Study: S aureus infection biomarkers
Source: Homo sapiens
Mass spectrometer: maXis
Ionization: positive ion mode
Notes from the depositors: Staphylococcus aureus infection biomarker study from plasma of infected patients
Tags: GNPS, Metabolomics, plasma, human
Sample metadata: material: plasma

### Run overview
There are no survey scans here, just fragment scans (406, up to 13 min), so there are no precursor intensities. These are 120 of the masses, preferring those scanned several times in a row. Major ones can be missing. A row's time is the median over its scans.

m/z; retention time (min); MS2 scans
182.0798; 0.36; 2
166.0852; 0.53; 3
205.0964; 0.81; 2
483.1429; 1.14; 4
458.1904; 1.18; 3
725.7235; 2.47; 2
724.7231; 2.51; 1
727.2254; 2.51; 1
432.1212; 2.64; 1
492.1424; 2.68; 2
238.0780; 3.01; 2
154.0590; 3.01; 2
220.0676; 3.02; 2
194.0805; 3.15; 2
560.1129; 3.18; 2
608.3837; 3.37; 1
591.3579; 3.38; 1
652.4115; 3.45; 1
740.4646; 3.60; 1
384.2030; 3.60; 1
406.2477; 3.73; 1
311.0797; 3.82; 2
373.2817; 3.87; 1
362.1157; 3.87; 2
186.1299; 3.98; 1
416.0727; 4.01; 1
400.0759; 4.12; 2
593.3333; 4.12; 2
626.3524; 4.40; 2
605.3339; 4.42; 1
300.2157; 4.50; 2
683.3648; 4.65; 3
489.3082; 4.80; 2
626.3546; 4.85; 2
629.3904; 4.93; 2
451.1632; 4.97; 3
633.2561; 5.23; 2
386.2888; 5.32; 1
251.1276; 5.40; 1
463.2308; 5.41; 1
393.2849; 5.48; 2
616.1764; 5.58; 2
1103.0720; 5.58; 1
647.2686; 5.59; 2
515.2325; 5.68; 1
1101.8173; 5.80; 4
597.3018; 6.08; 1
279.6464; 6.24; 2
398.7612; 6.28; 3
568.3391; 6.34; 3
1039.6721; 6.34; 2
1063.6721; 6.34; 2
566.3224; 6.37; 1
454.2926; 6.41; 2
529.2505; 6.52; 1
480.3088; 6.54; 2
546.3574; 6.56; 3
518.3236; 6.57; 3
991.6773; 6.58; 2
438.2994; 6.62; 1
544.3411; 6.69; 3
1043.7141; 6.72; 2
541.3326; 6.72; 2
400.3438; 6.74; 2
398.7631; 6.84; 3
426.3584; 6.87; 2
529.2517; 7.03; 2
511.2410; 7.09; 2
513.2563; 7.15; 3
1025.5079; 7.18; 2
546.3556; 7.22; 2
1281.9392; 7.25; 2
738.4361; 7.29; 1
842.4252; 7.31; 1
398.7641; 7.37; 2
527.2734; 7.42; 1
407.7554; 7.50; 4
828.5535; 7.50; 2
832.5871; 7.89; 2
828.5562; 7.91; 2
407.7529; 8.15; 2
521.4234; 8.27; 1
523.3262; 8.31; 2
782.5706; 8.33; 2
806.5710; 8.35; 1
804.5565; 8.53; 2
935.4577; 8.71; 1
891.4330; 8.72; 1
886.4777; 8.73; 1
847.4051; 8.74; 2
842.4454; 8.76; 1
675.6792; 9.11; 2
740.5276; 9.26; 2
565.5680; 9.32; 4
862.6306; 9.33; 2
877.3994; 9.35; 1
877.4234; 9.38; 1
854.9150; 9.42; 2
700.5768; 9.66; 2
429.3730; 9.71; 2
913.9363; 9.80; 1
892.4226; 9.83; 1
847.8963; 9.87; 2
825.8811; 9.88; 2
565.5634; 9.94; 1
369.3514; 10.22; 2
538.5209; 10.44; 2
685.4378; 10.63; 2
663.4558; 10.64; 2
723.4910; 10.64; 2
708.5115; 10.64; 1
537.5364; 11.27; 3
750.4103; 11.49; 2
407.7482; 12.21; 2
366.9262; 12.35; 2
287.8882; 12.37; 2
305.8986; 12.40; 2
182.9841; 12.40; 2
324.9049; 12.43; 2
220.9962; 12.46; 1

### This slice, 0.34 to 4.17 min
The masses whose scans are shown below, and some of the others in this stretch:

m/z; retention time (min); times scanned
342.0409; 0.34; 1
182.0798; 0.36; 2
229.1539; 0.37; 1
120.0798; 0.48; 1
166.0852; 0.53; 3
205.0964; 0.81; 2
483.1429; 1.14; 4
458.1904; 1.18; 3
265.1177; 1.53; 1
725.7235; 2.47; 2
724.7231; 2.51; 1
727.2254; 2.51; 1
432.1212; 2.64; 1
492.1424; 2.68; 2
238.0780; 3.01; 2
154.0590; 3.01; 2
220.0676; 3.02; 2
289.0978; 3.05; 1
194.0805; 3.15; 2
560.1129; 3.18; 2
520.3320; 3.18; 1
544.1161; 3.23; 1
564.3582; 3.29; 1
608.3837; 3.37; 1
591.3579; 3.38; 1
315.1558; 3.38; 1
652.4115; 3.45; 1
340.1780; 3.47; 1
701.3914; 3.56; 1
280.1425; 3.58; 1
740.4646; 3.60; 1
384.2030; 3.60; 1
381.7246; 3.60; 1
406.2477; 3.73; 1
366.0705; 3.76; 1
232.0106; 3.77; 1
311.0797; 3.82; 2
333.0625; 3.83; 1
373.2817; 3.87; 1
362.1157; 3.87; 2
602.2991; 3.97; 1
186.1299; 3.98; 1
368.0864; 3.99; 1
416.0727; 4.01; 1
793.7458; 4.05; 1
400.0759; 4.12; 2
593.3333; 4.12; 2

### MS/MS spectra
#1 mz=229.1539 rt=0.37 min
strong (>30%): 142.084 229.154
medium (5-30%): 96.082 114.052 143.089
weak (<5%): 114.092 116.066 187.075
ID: [M]+ of C11H21N2O3; best candidate, uncertain: Tmap, CC(C(=O)N1CCCC1C(=O)[O-])[N+](C)(C)C.
Peaks:
96.082 C6H10N+
142.084 C7H12NO2+ loss of C4H9NO
229.154 precursor
Chance of each structure:
Tmap, CC(C(=O)N1CCCC1C(=O)[O-])[N+](C)(C)C as [M]+ (0.69)
C[N+](C)(C)CCC(=O)N1CCCC1C(=O)O as [M]+ (in silico) (0.03)
something else (0.28)

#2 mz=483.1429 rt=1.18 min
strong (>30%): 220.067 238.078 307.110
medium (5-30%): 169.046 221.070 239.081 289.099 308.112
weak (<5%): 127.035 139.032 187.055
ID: [M+H]+ of C19H20F2N6O7; a weak lead is O=C(O)C1OC(OC(Cn2cncn2)(Cn2cncn2)c2ccc(F)cc2F)C(O)C(O)C1O or something close to it. Likely class: Organooxygen compounds.
Peaks:
307.110 C13H13F2N6O+

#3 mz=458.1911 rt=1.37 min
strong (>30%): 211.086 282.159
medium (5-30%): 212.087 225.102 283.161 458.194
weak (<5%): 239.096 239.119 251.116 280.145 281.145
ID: Ion C23H28N3O7+, likely [M+H]+ of C23H27N3O7; structure open.
Peaks:
211.086 C13H11N2O+
225.102 C14H13N2O+
251.116 C16H15N2O+
282.159 C17H20N3O+
458.194 precursor
Chance of each structure for C23H27N3O7 [M+H]+:
CN1CCN2c3ncc(OC4OC(C(=O)O)C(O)C(O)C4O)cc3Cc3ccccc3C2C1 (0.46)
something else (0.54)

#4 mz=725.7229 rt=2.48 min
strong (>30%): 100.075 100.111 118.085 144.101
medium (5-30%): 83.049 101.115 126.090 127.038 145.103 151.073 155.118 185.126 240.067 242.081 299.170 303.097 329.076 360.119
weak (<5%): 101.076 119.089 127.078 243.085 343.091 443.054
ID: Small ions: 118.085 C5H12NO2+, 100.111 C6H14N+.

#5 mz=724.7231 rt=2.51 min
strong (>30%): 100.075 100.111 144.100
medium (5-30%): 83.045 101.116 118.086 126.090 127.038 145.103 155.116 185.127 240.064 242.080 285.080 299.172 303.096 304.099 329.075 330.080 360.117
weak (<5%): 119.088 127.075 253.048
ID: Small ions: 118.086 C5H12NO2+, 100.111 C6H14N+. Candidate ion formulas, none certain: C46H94NO4+ 0.32.

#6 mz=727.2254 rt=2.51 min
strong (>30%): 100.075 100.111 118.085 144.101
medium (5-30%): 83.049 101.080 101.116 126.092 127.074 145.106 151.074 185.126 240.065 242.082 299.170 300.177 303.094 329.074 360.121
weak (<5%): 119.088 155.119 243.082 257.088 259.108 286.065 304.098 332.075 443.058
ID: Small ions: 118.085 C5H12NO2+, 100.111 C6H14N+.

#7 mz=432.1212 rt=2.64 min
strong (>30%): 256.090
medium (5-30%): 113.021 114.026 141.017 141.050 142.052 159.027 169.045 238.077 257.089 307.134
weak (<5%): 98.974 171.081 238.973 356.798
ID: Precursor loses C6H8O6 to 256.090. Candidate ion formulas, none certain: C20H22N3O6S+ 0.23.

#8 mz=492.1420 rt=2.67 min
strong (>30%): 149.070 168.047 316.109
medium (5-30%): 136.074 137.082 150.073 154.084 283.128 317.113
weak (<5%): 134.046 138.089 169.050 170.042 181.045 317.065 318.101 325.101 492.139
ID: Best ion formula, uncertain: C22H26N3O8S+.
Peaks:
136.074 C8H10NO+
149.070 C8H9N2O+
154.084 C8H12NO2+
168.047 C8H10NOS+
181.045 C4H9N2O6+
316.109 C16H18N3O2S+
492.139 precursor
Chance of each structure for C22H25N3O8S [M+H]+:
COc1ccc2nc(SCc3ncc(C)c(OC4OC(C(=O)O)C(O)C(O)C4O)c3C)[nH]c2c1 (in silico) (0.10)
something else (0.90)

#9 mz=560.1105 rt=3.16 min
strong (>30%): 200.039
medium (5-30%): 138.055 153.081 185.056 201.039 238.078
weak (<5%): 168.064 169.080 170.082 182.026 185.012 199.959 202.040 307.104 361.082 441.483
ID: Ion C22H24F2N3O10S+, likely [M+H]+ of C22H23F2N3O10S; structure open. This scan alone may not settle the call.
Chance of each structure for C22H23F2N3O10S [M+H]+:
COc1ccnc(CS(=O)c2nc3ccc(OC(F)F)cc3n2C2OC(C(=O)O)C(O)C(O)C2O)c1OC (in silico) (0.11)
something else (0.89)

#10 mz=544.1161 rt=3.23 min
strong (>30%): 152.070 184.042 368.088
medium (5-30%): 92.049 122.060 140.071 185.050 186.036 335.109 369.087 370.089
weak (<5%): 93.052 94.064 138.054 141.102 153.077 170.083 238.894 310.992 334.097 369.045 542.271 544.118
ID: Candidate ion formulas, none certain: C17H27N3O15P+ 0.10.

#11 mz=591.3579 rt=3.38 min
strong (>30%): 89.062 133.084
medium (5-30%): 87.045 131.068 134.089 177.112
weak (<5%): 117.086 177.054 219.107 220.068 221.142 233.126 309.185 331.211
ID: [M+H]+ of C26H54O14, probably HO-PEG13-OH, OCCOCCOCCOCCOCCOCCOCCOCCOCCOCCOCCOCCOCCO. This scan alone may not settle the call.
Peaks:
87.045 C4H7O2+
133.084 C6H13O3+ (*CCOCCOCCO)
177.054 C10H9O3+
177.112 C8H17O4+ (*CCOCCOCCOCCO)
Chance of each structure for C26H54O14 [M+H]+:
HO-PEG13-OH, OCCOCCOCCOCCOCCOCCOCCOCCOCCOCCOCCOCCOCCO (0.79)
something else (0.21)

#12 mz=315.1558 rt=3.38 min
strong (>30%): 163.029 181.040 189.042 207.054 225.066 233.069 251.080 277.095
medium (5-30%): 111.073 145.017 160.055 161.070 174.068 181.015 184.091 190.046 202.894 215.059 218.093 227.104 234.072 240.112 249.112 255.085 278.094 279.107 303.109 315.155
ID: No annotation.

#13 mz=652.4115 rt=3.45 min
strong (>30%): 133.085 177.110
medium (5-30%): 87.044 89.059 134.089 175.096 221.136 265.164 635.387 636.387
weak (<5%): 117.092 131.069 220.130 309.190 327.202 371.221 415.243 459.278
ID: [M+NH4]+ of C28H58O15, probably HO-PEG14-OH, OCCOCCOCCOCCOCCOCCOCCOCCOCCOCCOCCOCCOCCOCCO. Likely class: Organooxygen compounds.
Peaks:
87.044 C4H7O2+
89.059 C4H9O2+ (*CCOCCO)
131.069 C6H11O3+
133.085 C6H13O3+ (*CCOCCOCCO)
175.096 C8H15O4+
177.110 C8H17O4+ (*CCOCCOCCOCCO)
221.136 C10H21O5+ (*CCOCCOCCOCCOCCO)
265.164 C12H25O6+ (*CCOCCOCCOCCOCCOCCO)
635.387 C28H59O15+ loss of NH3
Chance of each structure for C28H58O15 [M+NH4]+:
HO-PEG14-OH, OCCOCCOCCOCCOCCOCCOCCOCCOCCOCCOCCOCCOCCOCCO (0.85)
something else (0.15)

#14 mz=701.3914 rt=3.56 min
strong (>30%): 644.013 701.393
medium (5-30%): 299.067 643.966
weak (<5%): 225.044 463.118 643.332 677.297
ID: Best ion formula, uncertain: C30H62NaO16+. Another ion of the same compound would help confirm this.

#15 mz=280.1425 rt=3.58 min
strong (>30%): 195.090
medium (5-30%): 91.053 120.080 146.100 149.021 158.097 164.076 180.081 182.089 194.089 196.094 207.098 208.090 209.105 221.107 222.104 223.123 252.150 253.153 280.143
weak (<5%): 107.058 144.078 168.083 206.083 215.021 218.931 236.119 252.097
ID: [M+H]+ of C17H17N3O; best candidate, uncertain: CN1CCN2c3ncccc3Cc3ccccc3C2C1=O.
Peaks:
91.053 C7H7+
120.080 C8H10N+
158.097 C11H12N+
180.081 C13H10N+
195.090 C13H11N2+ loss of C4H7NO
209.105 C14H13N2+ loss of C3H5NO
221.107 C15H13N2+ loss of C2H5NO
223.123 C15H15N2+ loss of C2H3NO
236.119 C15H14N3+ loss of C2H4O
252.150 C16H18N3+ loss of CO
280.143 precursor
Chance of each structure for C17H17N3O [M+H]+:
CN1CCN2c3ncccc3Cc3ccccc3C2C1=O (0.66)
something else (0.34)

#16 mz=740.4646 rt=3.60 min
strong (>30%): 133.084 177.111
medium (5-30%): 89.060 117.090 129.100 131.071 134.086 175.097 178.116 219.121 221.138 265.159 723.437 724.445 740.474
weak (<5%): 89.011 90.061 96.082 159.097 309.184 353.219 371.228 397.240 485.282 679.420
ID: [M+NH4]+ of C32H66O17; best candidate, uncertain: HO-PEG16-OH, OCCOCCOCCOCCOCCOCCOCCOCCOCCOCCOCCOCCOCCOCCOCCOCCO. Likely class: Organooxygen compounds.
Peaks:
89.060 C4H9O2+
117.090 C6H13O2+
131.071 C6H11O3+
133.084 C6H13O3+
175.097 C8H15O4+
177.111 C8H17O4+
219.121 C10H19O5+
221.138 C10H21O5+
265.159 C19H21O+
371.228 C16H35O9+
723.437 C32H67O17+ loss of NH3
Chance of each structure for C32H66O17 [M+NH4]+:
HO-PEG16-OH, OCCOCCOCCOCCOCCOCCOCCOCCOCCOCCOCCOCCOCCOCCOCCOCCO (0.68)
something else (0.32)

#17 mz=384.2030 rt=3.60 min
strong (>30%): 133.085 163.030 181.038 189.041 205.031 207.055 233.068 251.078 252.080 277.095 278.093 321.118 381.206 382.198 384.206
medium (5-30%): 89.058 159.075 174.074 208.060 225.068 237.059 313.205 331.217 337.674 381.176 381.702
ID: Best ion formula, uncertain: C23H27N3NaO+. Another ion of the same compound would help confirm this.
Peaks:
189.041 C11H6N2Na+
207.055 C13H7N2O+
331.217 C23H27N2+ loss of NNaO
384.206 precursor

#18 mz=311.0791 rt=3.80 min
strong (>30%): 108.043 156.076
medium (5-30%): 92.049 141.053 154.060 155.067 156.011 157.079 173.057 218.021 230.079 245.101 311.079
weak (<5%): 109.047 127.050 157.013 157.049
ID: [M+H]+ of C12H14N4O4S, probably Sulfadimethoxine, COc1cc(NS(=O)(=O)c2ccc(N)cc2)nc(OC)n1. Likely class: Benzene and substituted derivatives.
Peaks:
92.049 C6H6N+ (*c1ccc(N)cc1)
108.043 C6H6NO+
154.060 C6H8N3O2+ (*Nc1cc(OC)nc(OC)n1)
156.011 C6H6NO2S+ (*S(=O)(=O)c1ccc(N)cc1)
156.076 C6H10N3O2+ (*Nc1cc(OC)nc(OC)n1)
245.101 C12H13N4O2+ loss of H2O2S
311.079 precursor
Chance of each structure for C12H14N4O4S [M+H]+:
Sulfadimethoxine, COc1cc(NS(=O)(=O)c2ccc(N)cc2)nc(OC)n1 (0.79)
sulphamoprine, COc1cc(OC)nc(NS(=O)(=O)c2ccc(N)cc2)n1 (0.09)
Sulfadoxine, COc1ncnc(NS(=O)(=O)c2ccc(N)cc2)c1OC (0.05)
something else (0.07)

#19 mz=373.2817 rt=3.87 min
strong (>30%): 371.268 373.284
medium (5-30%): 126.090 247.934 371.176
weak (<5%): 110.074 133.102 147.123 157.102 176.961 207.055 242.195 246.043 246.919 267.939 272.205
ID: Small ions: 147.123 C5H15N4O+. Candidate ion formulas, none certain: C18H37N4O4+ 0.09.

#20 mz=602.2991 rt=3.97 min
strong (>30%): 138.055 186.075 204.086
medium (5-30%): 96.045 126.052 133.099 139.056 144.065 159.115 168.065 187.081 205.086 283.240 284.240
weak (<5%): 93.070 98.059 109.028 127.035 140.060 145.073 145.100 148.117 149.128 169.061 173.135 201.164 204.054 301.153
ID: Best ion formula, uncertain: C29H48NO10S+.
Peaks:
96.045 C5H6NO+
98.059 C5H8NO+
133.099 C10H13+
138.055 C7H8NO2+
144.065 C6H10NO3+
145.100 C11H13+
159.115 C12H15+
168.065 C8H10NO3+
186.075 C8H12NO4+
204.086 C8H14NO5+
205.086 C12H13O3+
283.240 C21H31+
284.240 C17H34NS+

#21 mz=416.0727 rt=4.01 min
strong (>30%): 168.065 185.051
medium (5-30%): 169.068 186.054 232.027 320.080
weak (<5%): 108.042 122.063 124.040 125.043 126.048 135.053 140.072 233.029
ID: [M+H]+ of C16H15F2N3O6S; best candidate, uncertain: COc1cc[n+]([O-])c(CS(=O)(=O)c2nc3ccc(OC(F)F)cc3[nH]2)c1OC.
Peaks:
135.053 C7H7N2O+
Chance of each structure for C16H15F2N3O6S [M+H]+:
COc1cc[n+]([O-])c(CS(=O)(=O)c2nc3ccc(OC(F)F)cc3[nH]2)c1OC (0.65)
something else (0.35)

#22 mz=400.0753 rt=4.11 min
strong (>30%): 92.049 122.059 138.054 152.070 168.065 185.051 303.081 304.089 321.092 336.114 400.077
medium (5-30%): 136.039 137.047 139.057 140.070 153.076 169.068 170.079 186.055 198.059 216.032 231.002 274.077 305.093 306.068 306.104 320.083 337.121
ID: [M+H]+ of C16H15F2N3O5S, probably COc1ccnc(CS(=O)(=O)c2nc3ccc(OC(F)F)cc3[nH]2)c1OC. Likely class: Benzimidazoles.
Peaks:
336.114 C16H16F2N3O3+ loss of O2S
400.077 precursor
Chance of each structure for C16H15F2N3O5S [M+H]+:
COc1ccnc(CS(=O)(=O)c2nc3ccc(OC(F)F)cc3[nH]2)c1OC (0.80)
something else (0.20)

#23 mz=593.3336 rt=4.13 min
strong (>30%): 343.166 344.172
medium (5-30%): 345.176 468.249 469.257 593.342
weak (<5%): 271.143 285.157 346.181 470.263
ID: Ion C33H45N4O6+, likely [M+H]+ of C33H44N4O6; structure open. Likely class: Tetrapyrroles and derivatives.
Peaks:
344.172 C22H22N3O+
469.257 C28H37O6+
Chance of each structure for C33H44N4O6 [M+H]+:
CCC1=C(C)C(Cc2[nH]c(C=C3N=C(CC4NC(=O)C(C)C4CC)C(C)=C3CCC(=O)O)c(CCC(=O)O)c2C)NC1=O (in silico) (0.16)
something else (0.84)

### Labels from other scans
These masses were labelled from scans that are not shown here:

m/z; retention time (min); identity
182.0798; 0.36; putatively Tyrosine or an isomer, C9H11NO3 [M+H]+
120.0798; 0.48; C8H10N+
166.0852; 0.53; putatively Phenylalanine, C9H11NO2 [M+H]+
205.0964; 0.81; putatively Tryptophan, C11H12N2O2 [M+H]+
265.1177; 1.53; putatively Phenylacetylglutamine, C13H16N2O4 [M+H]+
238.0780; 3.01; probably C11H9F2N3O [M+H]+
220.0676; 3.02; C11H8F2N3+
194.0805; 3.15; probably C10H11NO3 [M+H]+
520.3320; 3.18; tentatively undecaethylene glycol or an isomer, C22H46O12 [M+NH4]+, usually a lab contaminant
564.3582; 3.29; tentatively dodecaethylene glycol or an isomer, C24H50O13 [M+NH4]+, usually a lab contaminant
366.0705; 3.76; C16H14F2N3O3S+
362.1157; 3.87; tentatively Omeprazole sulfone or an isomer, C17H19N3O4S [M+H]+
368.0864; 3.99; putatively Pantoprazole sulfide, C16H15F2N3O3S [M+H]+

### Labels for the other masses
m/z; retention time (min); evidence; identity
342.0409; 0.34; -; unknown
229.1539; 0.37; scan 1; tentatively Tmap, C11H21N2O3 [M]+
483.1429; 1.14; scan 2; tentatively O=C(O)C1OC(OC(Cn2cncn2)(Cn2cncn2)c2ccc(F)cc2F)C(O)C(O)C1O or an isomer, C19H20F2N6O7 [M+H]+
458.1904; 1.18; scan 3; probably C23H27N3O7 [M+H]+
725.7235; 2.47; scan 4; unknown
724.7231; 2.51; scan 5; unknown
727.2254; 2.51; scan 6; unknown
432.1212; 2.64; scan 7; unknown
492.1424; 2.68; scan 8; tentatively C22H26N3O8S+
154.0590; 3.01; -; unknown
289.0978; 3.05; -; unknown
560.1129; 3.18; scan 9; probably C22H23F2N3O10S [M+H]+
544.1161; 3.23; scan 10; unknown
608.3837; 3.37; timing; probably [M+NH4]+ of the molecule that gives 591.3579 (likely HO-PEG13-OH), usually a lab contaminant
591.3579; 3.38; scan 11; likely HO-PEG13-OH, C26H54O14 [M+H]+, usually a lab contaminant
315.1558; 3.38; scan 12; unknown
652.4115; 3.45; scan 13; likely HO-PEG14-OH, C28H58O15 [M+NH4]+, usually a lab contaminant
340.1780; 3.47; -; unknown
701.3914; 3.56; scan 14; tentatively C30H62NaO16+
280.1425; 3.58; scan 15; tentatively CN1CCN2c3ncccc3Cc3ccccc3C2C1=O, C17H17N3O [M+H]+
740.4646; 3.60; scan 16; tentatively HO-PEG16-OH, C32H66O17 [M+NH4]+, usually a lab contaminant
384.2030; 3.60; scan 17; tentatively C23H27N3NaO+
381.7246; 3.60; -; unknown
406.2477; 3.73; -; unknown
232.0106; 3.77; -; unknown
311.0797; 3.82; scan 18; likely Sulfadimethoxine, C12H14N4O4S [M+H]+, often an added standard
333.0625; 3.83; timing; probably [M+Na]+ of the molecule that gives 311.0797 (likely Sulfadimethoxine), often an added standard
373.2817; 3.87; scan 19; unknown
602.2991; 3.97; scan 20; tentatively C29H48NO10S+
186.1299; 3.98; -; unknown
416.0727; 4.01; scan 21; tentatively COc1cc[n+]([O-])c(CS(=O)(=O)c2nc3ccc(OC(F)F)cc3[nH]2)c1OC, C16H15F2N3O6S [M+H]+
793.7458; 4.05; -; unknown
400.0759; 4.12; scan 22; likely COc1ccnc(CS(=O)(=O)c2nc3ccc(OC(F)F)cc3[nH]2)c1OC, C16H15F2N3O5S [M+H]+
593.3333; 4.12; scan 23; probably C33H44N4O6 [M+H]+

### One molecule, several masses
- At 3.38 min, 2 masses probably come from one molecule, likely HO-PEG13-OH (C26H54O14), usually a lab contaminant: 591.3579 [M+H]+ and 608.3837 [M+NH4]+.
- At 3.82 min, 2 masses probably come from one molecule, likely Sulfadimethoxine (C12H14N4O4S), often an added standard: 311.0797 [M+H]+ and 333.0625 [M+Na]+.